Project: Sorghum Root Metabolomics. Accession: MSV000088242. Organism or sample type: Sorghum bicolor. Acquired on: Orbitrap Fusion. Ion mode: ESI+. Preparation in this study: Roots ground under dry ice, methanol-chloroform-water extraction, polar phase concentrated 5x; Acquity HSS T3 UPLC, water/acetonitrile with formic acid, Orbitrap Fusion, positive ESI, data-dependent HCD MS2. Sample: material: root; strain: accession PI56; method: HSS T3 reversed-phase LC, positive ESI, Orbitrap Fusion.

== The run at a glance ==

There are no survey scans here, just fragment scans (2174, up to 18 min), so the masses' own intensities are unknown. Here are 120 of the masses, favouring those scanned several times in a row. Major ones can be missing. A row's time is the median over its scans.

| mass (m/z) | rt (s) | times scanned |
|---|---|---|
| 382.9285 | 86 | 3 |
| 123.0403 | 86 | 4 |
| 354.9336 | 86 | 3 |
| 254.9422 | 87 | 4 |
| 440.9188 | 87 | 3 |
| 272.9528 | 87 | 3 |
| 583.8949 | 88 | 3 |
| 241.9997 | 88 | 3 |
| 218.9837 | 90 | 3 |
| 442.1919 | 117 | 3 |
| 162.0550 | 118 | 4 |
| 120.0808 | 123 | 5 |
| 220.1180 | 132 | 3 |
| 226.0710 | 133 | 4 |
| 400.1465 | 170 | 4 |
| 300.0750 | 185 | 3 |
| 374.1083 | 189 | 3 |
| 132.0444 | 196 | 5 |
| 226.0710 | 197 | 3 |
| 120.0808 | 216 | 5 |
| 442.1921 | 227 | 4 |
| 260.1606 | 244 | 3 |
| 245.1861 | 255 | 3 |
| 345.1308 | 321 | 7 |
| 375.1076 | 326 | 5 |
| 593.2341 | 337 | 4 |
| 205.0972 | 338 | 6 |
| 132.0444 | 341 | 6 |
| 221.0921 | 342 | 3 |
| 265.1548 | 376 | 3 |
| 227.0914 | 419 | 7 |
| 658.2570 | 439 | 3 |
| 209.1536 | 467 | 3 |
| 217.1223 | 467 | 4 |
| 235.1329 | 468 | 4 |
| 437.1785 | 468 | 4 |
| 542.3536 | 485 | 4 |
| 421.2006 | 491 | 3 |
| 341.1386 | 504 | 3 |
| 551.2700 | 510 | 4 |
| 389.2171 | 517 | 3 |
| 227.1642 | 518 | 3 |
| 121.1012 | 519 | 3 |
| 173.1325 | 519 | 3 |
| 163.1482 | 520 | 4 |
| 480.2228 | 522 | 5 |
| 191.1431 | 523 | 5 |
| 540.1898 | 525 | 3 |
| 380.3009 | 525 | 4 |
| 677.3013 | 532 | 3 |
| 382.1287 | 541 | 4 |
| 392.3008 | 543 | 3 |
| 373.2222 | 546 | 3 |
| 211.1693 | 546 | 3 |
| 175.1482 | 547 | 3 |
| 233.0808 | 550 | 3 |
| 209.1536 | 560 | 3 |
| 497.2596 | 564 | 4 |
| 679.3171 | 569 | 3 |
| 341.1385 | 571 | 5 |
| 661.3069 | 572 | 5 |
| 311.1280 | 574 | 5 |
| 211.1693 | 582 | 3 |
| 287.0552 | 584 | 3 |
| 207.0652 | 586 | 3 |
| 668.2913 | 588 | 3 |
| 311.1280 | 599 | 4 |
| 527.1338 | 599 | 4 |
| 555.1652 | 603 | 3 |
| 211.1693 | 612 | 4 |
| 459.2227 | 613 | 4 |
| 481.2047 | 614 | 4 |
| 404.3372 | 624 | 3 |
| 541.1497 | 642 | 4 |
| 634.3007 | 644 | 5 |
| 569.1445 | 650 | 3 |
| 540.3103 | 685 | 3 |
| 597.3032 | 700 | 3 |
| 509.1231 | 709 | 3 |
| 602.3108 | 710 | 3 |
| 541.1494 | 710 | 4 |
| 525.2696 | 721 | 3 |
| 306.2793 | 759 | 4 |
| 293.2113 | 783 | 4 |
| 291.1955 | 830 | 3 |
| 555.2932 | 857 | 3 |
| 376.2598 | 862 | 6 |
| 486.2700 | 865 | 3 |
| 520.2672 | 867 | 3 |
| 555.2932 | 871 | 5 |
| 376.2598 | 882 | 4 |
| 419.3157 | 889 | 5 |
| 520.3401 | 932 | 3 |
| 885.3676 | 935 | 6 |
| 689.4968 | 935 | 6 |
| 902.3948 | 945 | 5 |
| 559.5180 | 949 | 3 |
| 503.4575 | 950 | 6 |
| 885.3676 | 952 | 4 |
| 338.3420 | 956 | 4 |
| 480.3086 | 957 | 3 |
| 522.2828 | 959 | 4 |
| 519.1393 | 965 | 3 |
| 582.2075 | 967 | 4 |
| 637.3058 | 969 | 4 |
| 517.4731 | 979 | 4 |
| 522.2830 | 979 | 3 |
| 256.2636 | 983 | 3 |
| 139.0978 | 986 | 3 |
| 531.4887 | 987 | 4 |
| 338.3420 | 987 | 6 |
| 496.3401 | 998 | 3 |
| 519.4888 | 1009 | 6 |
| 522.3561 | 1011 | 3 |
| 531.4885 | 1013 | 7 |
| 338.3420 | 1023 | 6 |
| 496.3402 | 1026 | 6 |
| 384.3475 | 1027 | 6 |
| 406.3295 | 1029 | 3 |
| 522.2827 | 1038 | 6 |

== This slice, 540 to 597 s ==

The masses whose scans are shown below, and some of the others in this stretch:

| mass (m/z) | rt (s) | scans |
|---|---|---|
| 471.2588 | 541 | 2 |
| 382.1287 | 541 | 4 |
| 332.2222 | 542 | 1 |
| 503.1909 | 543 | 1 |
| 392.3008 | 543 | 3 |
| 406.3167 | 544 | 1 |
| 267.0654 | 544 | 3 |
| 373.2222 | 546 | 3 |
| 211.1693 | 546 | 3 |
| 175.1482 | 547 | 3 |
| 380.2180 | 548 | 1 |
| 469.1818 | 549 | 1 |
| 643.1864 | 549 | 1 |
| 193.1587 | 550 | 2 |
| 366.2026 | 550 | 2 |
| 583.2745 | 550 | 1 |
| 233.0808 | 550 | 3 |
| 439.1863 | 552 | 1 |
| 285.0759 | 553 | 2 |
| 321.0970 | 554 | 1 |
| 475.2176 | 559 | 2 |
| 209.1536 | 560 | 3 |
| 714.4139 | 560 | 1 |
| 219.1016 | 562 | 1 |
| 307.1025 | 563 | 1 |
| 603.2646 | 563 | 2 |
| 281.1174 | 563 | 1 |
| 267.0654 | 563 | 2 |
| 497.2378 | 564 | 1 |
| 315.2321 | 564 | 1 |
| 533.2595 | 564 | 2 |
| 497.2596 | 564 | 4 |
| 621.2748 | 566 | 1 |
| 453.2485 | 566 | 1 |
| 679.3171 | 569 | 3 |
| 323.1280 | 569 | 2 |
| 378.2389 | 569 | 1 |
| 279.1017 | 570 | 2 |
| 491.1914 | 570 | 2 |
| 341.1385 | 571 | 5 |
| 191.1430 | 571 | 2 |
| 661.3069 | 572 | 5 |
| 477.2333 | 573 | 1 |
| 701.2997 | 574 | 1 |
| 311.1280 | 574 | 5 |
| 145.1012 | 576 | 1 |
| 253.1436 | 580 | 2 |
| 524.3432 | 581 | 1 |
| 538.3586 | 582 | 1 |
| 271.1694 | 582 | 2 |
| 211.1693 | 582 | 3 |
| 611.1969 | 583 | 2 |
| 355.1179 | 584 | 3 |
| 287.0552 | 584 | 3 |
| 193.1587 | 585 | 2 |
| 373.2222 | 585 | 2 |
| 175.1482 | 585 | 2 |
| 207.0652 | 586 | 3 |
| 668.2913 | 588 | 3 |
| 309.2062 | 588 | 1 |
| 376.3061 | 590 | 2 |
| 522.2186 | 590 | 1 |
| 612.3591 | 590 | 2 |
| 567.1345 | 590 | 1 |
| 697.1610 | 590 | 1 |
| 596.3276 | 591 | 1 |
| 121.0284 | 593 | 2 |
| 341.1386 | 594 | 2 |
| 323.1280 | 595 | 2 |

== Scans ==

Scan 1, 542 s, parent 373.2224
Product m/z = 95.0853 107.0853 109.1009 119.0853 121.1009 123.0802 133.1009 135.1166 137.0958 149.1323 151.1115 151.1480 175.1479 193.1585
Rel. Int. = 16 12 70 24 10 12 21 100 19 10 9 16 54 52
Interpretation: Ion C19H33O7+, likely [M+H]+ of C19H32O7; structure open. (p = 0.97). Likely class: Fatty Acyls.
Chance of each structure for C19H32O7 [M+H]+: CC1=CC(=O)CC(C)(C)C1CCC(C)OC1OC(CO)C(O)C(O)C1O, p=0.12 | none of these, p=0.88
Peak assignments: 95.0853 C7H11+ | 107.0853 C8H11+ | 109.1009 C8H13+ | 119.0853 C9H11+ | 121.1009 C9H13+ | 123.0802 C8H11O+ | 133.1009 C10H13+ | 135.1166 C10H15+ | 137.0958 C9H13O+ | 149.1323 C11H17+ | 151.1115 C10H15O+ | 151.1480 C11H19+ | 175.1479 C13H19+ | 193.1585 C13H21O+

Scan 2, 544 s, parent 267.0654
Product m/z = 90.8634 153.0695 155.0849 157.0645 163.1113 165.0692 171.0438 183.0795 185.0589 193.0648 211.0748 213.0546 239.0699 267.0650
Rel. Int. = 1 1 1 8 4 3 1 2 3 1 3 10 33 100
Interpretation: Ion C16H11O4+, likely [M+H]+ of C16H10O4; structure open. (p = 0.72).
Peak assignments: 165.0692 C13H9+ | 171.0438 C11H7O2+ | 183.0795 C13H11O+ | 185.0589 C12H9O2+ | 211.0748 C14H11O2+ | 213.0546 C13H9O3+ | 239.0699 C15H11O3+ | 267.0650 C16H11O4+ (precursor)

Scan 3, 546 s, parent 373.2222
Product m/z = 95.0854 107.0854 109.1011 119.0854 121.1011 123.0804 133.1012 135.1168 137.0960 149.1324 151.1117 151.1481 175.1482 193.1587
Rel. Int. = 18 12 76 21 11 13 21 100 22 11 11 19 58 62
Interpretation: Ion C19H33O7+, likely [M+H]+ of C19H32O7; structure open. (p = 0.97). Likely class: Fatty Acyls.
Chance of each structure for C19H32O7 [M+H]+: CC1=CC(=O)CC(C)(C)C1CCC(C)OC1OC(CO)C(O)C(O)C1O, p=0.12 | none of these, p=0.88
Peak assignments: 95.0854 C7H11+ | 107.0854 C8H11+ | 109.1011 C8H13+ | 119.0854 C9H11+ | 121.1011 C9H13+ | 123.0804 C8H11O+ | 133.1012 C10H13+ | 135.1168 C10H15+ | 137.0960 C9H13O+ | 149.1324 C11H17+ | 151.1117 C10H15O+ | 151.1481 C11H19+ | 175.1482 C13H19+ | 193.1587 C13H21O+

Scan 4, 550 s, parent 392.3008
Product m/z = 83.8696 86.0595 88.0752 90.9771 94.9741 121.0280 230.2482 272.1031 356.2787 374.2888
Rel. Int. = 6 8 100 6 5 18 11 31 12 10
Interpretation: Ion C20H42NO6+, likely [M+H]+ of C20H41NO6; structure open. (p = 0.85).
Peak assignments: 86.0595 C4H8NO+ | 88.0752 C4H10NO+ | 121.0280 C7H5O2+ | 356.2787 C20H38NO4+ | 374.2888 C20H40NO5+

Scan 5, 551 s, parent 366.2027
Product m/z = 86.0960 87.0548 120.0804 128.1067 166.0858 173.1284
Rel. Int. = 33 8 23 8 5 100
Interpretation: Tentatively Ser-Leu-Phe, CC(C)CC(NC(=O)C(N)CO)C(=O)NC(Cc1ccccc1)C(=O)O or a related isomer (C18H27N3O5, [M+H]+). (p = 0.53). Likely class: Polypeptides.
Chance of each structure for C18H27N3O5 [M+H]+: Ser-Leu-Phe, CC(C)CC(NC(=O)C(N)CO)C(=O)NC(Cc1ccccc1)C(=O)O, p=0.26 | Ser-Ile-Phe, CCC(C)C(NC(=O)C(N)CO)C(=O)NC(Cc1ccccc1)C(=O)O, p=0.07 | none of these, p=0.67
Peak assignments: 86.0960 C5H12N+ | 87.0548 C3H7N2O+ | 120.0804 C8H10N+ | 128.1067 C7H14NO+ | 166.0858 C9H12NO2+ | 173.1284 C8H17N2O2+

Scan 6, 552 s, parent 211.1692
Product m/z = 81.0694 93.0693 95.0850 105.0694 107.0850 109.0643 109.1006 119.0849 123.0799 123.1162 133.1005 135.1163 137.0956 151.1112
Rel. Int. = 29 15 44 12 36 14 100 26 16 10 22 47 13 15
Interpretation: Ion C13H23O2+, likely [M+H]+ of C13H22O2; structure open. (p = 0.81).
Peak assignments: 81.0694 C6H9+ | 93.0693 C7H9+ | 95.0850 C7H11+ | 105.0694 C8H9+ | 107.0850 C8H11+ | 109.0643 C7H9O+ | 109.1006 C8H13+ | 123.0799 C8H11O+ | 123.1162 C9H15+ | 133.1005 C10H13+ | 135.1163 C10H15+ | 137.0956 C9H13O+ | 151.1112 C10H15O+

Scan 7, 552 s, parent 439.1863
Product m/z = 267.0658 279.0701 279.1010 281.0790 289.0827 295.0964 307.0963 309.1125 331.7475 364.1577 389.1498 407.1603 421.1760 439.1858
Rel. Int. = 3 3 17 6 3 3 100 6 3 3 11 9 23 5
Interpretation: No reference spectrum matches. Candidate ion formulas, none certain: C19H32N2NaO6S+ 0.10.

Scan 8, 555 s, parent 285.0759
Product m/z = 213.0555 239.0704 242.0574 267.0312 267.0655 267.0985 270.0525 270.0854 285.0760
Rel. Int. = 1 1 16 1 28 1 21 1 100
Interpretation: The ion is C16H13O5+.

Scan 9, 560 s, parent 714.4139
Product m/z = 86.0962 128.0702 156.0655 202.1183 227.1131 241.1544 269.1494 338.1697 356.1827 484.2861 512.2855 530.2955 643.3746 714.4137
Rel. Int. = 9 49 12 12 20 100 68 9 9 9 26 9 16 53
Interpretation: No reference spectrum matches. Formula: undetermined. Small ions: 128.0702 C6H10NO2+, 86.0962 C5H12N+.

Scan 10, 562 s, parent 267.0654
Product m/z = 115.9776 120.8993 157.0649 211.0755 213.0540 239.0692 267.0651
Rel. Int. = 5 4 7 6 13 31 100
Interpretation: Ion C16H11O4+, likely [M+H]+ of C16H10O4; structure open. (p = 0.71).
Peak assignments: 211.0755 C14H11O2+ | 213.0540 C13H9O3+ | 239.0692 C15H11O3+ | 267.0651 C16H11O4+ (precursor)

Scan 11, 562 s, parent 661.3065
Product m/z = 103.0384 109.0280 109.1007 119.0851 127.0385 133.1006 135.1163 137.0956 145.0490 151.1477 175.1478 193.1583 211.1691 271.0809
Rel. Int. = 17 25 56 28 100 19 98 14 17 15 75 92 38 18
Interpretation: Ion C31H49O15+, likely [M+H]+ of C31H48O15; structure open. (p = 0.81).
Peak assignments: 103.0384 C4H7O3+ | 109.0280 C6H5O2+ | 109.1007 C8H13+ | 119.0851 C9H11+ | 127.0385 C6H7O3+ | 133.1006 C10H13+ | 135.1163 C10H15+ | 137.0956 C9H13O+ | 145.0490 C6H9O4+ | 151.1477 C11H19+ | 175.1478 C13H19+ | 193.1583 C13H21O+ | 211.1691 C13H23O2+ | 271.0809 C12H15O7+

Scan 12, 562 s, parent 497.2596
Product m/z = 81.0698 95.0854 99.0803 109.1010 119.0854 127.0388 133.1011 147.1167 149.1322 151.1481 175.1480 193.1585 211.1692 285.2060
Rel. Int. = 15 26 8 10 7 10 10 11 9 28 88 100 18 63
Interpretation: Ion C22H41O12+, likely [M+H]+ of C22H40O12; structure open. (p = 0.88). Likely class: Fatty Acyls.
Peak assignments: 81.0698 C6H9+ | 95.0854 C7H11+ | 99.0803 C6H11O+ | 109.1010 C8H13+ | 119.0854 C9H11+ | 127.0388 C6H7O3+ | 133.1011 C10H13+ | 147.1167 C11H15+ | 149.1322 C11H17+ | 151.1481 C11H19+ | 175.1480 C13H19+ | 193.1585 C13H21O+ | 211.1692 C13H23O2+

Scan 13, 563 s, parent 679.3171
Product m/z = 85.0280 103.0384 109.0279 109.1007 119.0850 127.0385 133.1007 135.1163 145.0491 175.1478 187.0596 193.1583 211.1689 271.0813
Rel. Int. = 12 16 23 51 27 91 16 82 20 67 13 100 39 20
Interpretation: Ion C31H51O16+, likely [M+H]+ of C31H50O16; structure open. (p = 0.89).
Peak assignments: 85.0280 C4H5O2+ | 103.0384 C4H7O3+ | 109.0279 C6H5O2+ | 109.1007 C8H13+ | 119.0850 C9H11+ | 127.0385 C6H7O3+ | 133.1007 C10H13+ | 135.1163 C10H15+ | 145.0491 C6H9O4+ | 175.1478 C13H19+ | 187.0596 C8H11O5+ | 193.1583 C13H21O+ | 211.1689 C13H23O2+

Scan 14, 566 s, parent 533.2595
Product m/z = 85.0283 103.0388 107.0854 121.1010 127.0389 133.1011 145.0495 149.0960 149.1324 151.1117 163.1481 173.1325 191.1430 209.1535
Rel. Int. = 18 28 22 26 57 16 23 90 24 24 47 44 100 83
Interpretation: Ion C25H41O12+, likely [M+H]+ of C25H40O12; structure open. (p = 0.82).
Peak assignments: 85.0283 C4H5O2+ | 103.0388 C4H7O3+ | 107.0854 C8H11+ | 121.1010 C9H13+ | 127.0389 C6H7O3+ | 133.1011 C10H13+ | 145.0495 C6H9O4+ | 149.0960 C10H13O+ | 149.1324 C11H17+ | 151.1117 C10H15O+ | 163.1481 C12H19+ | 173.1325 C13H17+ | 191.1430 C13H19O+ | 209.1535 C13H21O2+

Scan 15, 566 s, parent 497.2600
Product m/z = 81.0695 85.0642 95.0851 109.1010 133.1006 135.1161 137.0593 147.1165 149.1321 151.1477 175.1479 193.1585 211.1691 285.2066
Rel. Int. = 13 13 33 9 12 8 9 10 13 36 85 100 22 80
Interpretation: Ion C22H41O12+, likely [M+H]+ of C22H40O12; structure open. (p = 0.88). Likely class: Fatty Acyls.
Peak assignments: 81.0695 C6H9+ | 85.0642 C5H9O+ | 95.0851 C7H11+ | 109.1010 C8H13+ | 133.1006 C10H13+ | 135.1161 C10H15+ | 137.0593 C8H9O2+ | 147.1165 C11H15+ | 149.1321 C11H17+ | 151.1477 C11H19+ | 175.1479 C13H19+ | 193.1585 C13H21O+ | 211.1691 C13H23O2+

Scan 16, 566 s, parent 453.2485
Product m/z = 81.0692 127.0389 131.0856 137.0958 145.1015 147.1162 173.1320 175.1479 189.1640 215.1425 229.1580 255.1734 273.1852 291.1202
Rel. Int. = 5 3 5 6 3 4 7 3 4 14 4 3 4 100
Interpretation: Best ion formula, uncertain: C24H37O8+.

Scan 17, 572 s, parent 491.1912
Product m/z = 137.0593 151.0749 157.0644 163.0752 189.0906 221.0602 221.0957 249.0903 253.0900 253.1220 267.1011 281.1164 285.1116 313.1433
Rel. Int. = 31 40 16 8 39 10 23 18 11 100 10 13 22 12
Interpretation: Best ion formula, uncertain: C25H31O10+. (p = 0.78).
Peak assignments: 137.0593 C8H9O2+ | 151.0749 C9H11O2+ | 157.0644 C11H9O+ | 163.0752 C10H11O2+ | 189.0906 C12H13O2+ | 221.0957 C16H13O+ | 249.0903 C17H13O2+ | 253.0900 C9H17O8+ | 253.1220 C17H17O2+ | 267.1011 C17H15O3+ | 281.1164 C18H17O3+ | 285.1116 C17H17O4+

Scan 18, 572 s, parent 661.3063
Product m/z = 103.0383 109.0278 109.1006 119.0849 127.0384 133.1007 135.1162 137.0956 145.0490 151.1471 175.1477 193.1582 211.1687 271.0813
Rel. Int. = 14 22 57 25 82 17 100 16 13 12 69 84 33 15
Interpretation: Elutes with scan 13, and the two masses fit one molecule, C31H50O16, as [M+H]+ there and [M+H-H2O]+ here. The ion is then C31H49O15+.
Peak assignments: 103.0383 C4H7O3+ | 109.0278 C6H5O2+ | 109.1006 C8H13+ | 119.0849 C9H11+ | 127.0384 C6H7O3+ | 133.1007 C10H13+ | 135.1162 C10H15+ | 137.0956 C9H13O+ | 145.0490 C6H9O4+ | 151.1471 C11H19+ | 175.1477 C13H19+ | 193.1582 C13H21O+ | 211.1687 C13H23O2+

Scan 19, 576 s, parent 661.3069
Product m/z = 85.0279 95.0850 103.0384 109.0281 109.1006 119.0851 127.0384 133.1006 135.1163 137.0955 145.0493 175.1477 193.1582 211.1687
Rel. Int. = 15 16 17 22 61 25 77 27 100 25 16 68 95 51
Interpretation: This mass peaks at the same time as that of scan 13, and the two masses fit one molecule, C31H50O16, as [M+H]+ there and [M+H-H2O]+ here. So this ion is probably C31H49O15+.
Peak assignments: 85.0279 C4H5O2+ | 95.0850 C7H11+ | 103.0384 C4H7O3+ | 109.0281 C6H5O2+ | 109.1006 C8H13+ | 119.0851 C9H11+ | 127.0384 C6H7O3+ | 133.1006 C10H13+ | 135.1163 C10H15+ | 137.0955 C9H13O+ | 145.0493 C6H9O4+ | 175.1477 C13H19+ | 193.1582 C13H21O+ | 211.1687 C13H23O2+

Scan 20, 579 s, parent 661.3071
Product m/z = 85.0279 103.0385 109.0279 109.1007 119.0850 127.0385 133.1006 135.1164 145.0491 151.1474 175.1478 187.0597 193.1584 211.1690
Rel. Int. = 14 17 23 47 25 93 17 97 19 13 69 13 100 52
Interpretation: This mass peaks at the same time as that of scan 13, and the two masses fit one molecule, C31H50O16, as [M+H]+ there and [M+H-H2O]+ here. The ion is then C31H49O15+.
Peak assignments: 85.0279 C4H5O2+ | 103.0385 C4H7O3+ | 109.0279 C6H5O2+ | 109.1007 C8H13+ | 119.0850 C9H11+ | 127.0385 C6H7O3+ | 133.1006 C10H13+ | 135.1164 C10H15+ | 145.0491 C6H9O4+ | 151.1474 C11H19+ | 175.1478 C13H19+ | 187.0597 C8H11O5+ | 193.1584 C13H21O+ | 211.1690 C13H23O2+

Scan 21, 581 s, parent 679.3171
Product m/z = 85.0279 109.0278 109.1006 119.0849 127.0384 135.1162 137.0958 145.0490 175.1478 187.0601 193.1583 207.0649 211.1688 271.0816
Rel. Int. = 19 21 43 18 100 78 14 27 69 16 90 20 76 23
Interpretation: Ion C31H51O16+, likely [M+H]+ of C31H50O16; structure open. (p = 0.88).
Peak assignments: 85.0279 C4H5O2+ | 109.0278 C6H5O2+ | 109.1006 C8H13+ | 119.0849 C9H11+ | 127.0384 C6H7O3+ | 135.1162 C10H15+ | 137.0958 C9H13O+ | 145.0490 C6H9O4+ | 175.1478 C13H19+ | 187.0601 C8H11O5+ | 193.1583 C13H21O+ | 207.0649 C11H11O4+ | 211.1688 C13H23O2+

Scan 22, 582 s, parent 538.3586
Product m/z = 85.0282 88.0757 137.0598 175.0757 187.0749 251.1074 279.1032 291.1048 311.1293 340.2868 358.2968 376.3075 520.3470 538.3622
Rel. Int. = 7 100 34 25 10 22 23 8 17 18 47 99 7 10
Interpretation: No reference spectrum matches. Formula: undetermined. Small ions: 88.0757 C4H10NO+, 85.0282 C4H5O2+.

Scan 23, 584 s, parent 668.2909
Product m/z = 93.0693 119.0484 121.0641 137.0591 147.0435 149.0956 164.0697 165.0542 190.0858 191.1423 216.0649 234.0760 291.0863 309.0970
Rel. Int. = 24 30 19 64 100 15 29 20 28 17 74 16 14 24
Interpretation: Ion C32H46NO14+, likely [M+H]+ of C32H45NO14; structure open. (p = 0.81).
Peak assignments: 93.0693 C7H9+ | 119.0484 C8H7O+ | 121.0641 C8H9O+ | 137.0591 C8H9O2+ | 147.0435 C9H7O2+ | 149.0956 C10H13O+ | 164.0697 C9H10NO2+ | 165.0542 C9H9O3+ | 190.0858 C11H12NO2+ | 191.1423 C13H19O+ | 216.0649 C12H10NO3+ | 234.0760 C12H12NO4+

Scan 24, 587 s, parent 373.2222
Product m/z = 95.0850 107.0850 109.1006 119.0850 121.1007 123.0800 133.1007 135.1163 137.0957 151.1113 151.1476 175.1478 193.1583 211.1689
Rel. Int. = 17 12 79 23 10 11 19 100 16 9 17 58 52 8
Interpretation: Ion C19H33O7+, likely [M+H]+ of C19H32O7; structure open. (p = 0.97).
Chance of each structure for C19H32O7 [M+H]+: CC1=CC(=O)CC(C)(C)C1CCC(C)OC1OC(CO)C(O)C(O)C1O, p=0.12 | none of these, p=0.88
Peak assignments: 95.0850 C7H11+ | 107.0850 C8H11+ | 109.1006 C8H13+ | 119.0850 C9H11+ | 121.1007 C9H13+ | 123.0800 C8H11O+ | 133.1007 C10H13+ | 135.1163 C10H15+ | 137.0957 C9H13O+ | 151.1113 C10H15O+ | 151.1476 C11H19+ | 175.1478 C13H19+ | 193.1583 C13H21O+ | 211.1689 C13H23O2+

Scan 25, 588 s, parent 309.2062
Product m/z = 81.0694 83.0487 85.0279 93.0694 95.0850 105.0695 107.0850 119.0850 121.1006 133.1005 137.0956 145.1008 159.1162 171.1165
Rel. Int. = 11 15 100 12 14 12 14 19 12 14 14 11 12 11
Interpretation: Ion C18H29O4+, likely [M+H]+ of C18H28O4; structure open. (p = 0.73).
Peak assignments: 81.0694 C6H9+ | 83.0487 C5H7O+ | 85.0279 C4H5O2+ | 93.0694 C7H9+ | 95.0850 C7H11+ | 105.0695 C8H9+ | 107.0850 C8H11+ | 119.0850 C9H11+ | 121.1006 C9H13+ | 133.1005 C10H13+ | 137.0956 C9H13O+ | 145.1008 C11H13+ | 159.1162 C12H15+

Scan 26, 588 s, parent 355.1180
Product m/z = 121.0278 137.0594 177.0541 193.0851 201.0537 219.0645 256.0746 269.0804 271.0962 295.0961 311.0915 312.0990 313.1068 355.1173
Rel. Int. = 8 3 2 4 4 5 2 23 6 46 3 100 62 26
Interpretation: Ion C20H19O6+, likely [M+H]+ of C20H18O6; structure open. (p = 0.89).
Peak assignments: 121.0278 C7H5O2+ | 201.0537 C12H9O3+ | 219.0645 C12H11O4+ | 269.0804 C16H13O4+ | 271.0962 C16H15O4+ | 295.0961 C18H15O4+ | 312.0990 C18H16O5+• | 313.1068 C18H17O5+ | 355.1173 C20H19O6+ (precursor)

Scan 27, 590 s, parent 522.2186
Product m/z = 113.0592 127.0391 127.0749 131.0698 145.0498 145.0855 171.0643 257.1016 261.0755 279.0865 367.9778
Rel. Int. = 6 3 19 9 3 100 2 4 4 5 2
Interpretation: Best ion formula, uncertain: C22H36NO13+. (p = 0.53).
Peak assignments: 113.0592 C6H9O2+ | 127.0749 C7H11O2+ | 131.0698 C6H11O3+ | 145.0855 C7H13O3+ | 257.1016 C12H17O6+

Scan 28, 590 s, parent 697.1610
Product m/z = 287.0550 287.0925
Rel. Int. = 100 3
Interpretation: Best ion formula, uncertain: C30H33O19+.

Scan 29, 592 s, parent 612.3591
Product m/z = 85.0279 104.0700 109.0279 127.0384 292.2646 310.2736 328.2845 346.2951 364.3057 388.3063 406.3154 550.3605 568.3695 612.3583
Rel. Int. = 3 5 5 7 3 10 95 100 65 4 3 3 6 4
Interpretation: Ion C28H54NO13+, likely [M+H]+ of C28H53NO13; structure open.

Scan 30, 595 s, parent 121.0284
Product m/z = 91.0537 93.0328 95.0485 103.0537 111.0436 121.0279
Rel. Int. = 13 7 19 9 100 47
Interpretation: The ion is C7H5O2+. Much of the strong signal is not assigned to this ion.

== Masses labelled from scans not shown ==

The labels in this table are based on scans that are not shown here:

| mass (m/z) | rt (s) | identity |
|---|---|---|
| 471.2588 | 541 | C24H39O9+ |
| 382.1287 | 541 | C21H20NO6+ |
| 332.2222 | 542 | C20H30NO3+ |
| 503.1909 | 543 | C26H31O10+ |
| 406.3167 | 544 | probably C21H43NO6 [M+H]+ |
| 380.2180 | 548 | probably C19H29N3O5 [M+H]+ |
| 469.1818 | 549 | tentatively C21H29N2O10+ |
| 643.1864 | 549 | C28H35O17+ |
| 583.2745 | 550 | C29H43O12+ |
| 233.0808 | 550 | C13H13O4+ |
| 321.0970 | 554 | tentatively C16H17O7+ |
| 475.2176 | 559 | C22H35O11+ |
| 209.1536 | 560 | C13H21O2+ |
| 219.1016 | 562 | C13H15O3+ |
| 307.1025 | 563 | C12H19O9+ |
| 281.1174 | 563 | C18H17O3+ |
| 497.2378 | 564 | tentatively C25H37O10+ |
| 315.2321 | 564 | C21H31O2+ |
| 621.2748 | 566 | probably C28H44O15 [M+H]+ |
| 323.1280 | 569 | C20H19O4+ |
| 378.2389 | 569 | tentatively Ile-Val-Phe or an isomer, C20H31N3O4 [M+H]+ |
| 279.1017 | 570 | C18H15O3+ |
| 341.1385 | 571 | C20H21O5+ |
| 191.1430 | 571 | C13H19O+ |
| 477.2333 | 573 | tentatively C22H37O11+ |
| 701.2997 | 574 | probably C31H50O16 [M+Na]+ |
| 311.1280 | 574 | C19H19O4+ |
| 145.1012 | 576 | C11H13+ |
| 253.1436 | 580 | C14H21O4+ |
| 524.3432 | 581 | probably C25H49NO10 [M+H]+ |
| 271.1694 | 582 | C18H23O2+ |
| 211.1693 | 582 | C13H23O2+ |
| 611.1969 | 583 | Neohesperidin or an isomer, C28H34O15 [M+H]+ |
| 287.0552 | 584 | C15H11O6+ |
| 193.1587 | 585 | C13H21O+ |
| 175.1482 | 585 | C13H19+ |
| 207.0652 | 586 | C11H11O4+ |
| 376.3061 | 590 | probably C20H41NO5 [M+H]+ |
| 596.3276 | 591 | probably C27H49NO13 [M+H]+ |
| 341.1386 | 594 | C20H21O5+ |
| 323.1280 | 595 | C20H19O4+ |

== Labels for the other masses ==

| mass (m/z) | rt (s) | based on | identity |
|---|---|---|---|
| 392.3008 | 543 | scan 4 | probably C20H41NO6 [M+H]+ |
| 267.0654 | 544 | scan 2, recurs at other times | probably C16H10O4 [M+H]+ (perhaps background, or a peak's tail) |
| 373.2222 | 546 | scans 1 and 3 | probably C19H32O7 [M+H]+ |
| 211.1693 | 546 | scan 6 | probably C13H22O2 [M+H]+ |
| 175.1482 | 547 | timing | probably [M+H-2H2O]+ of the molecule that gives 211.1693 (C13H22O2) |
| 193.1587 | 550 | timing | probably [M+H-H2O]+ of the molecule that gives 211.1693 (C13H22O2) |
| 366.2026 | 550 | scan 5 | tentatively Ser-Leu-Phe or an isomer, C18H27N3O5 [M+H]+ |
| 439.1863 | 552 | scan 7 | unlabelled |
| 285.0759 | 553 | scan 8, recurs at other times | probably C16H13O5+ (perhaps background, or a peak's tail) |
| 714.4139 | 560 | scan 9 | unlabelled |
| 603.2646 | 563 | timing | probably [M+H-H2O]+ of the molecule that gives 621.2748 (C28H44O15) |
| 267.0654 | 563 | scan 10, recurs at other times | probably C16H10O4 [M+H]+ (perhaps background, or a peak's tail) |
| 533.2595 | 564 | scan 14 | probably C25H40O12 [M+H]+ |
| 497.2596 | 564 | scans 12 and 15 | probably C22H40O12 [M+H]+ |
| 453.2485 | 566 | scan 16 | tentatively C24H37O8+ |
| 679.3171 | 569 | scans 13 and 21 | probably C31H50O16 [M+H]+ |
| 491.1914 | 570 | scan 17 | tentatively C25H31O10+ |
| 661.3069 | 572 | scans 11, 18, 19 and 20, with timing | probably [M+H-H2O]+ of the molecule that gives 679.3171 (C31H50O16) |
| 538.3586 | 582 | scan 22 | unlabelled |
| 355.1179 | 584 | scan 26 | probably C20H18O6 [M+H]+ |
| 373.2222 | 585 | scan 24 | probably C19H32O7 [M+H]+ |
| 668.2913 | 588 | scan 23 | probably C32H45NO14 [M+H]+ |
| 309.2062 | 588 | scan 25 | probably C18H28O4 [M+H]+ |
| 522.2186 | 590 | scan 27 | tentatively C22H36NO13+ |
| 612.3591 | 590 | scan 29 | probably C28H53NO13 [M+H]+ |
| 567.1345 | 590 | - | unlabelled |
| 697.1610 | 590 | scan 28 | tentatively C30H33O19+ |
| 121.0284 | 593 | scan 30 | probably C7H5O2+ (the spectrum may be mixed) |

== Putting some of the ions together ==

- At 546 s, 3 masses probably come from one molecule, C13H22O2: 211.1693 [M+H]+, 193.1587 [M+H-H2O]+ and 175.1482 [M+H-2H2O]+.
- At 566 s, 2 masses probably come from one molecule, C28H44O15: 621.2748 [M+H]+ and 603.2646 [M+H-H2O]+.
- At 569 s, 2 masses probably come from one molecule, C31H50O16: 679.3171 [M+H]+ and 661.3069 [M+H-H2O]+.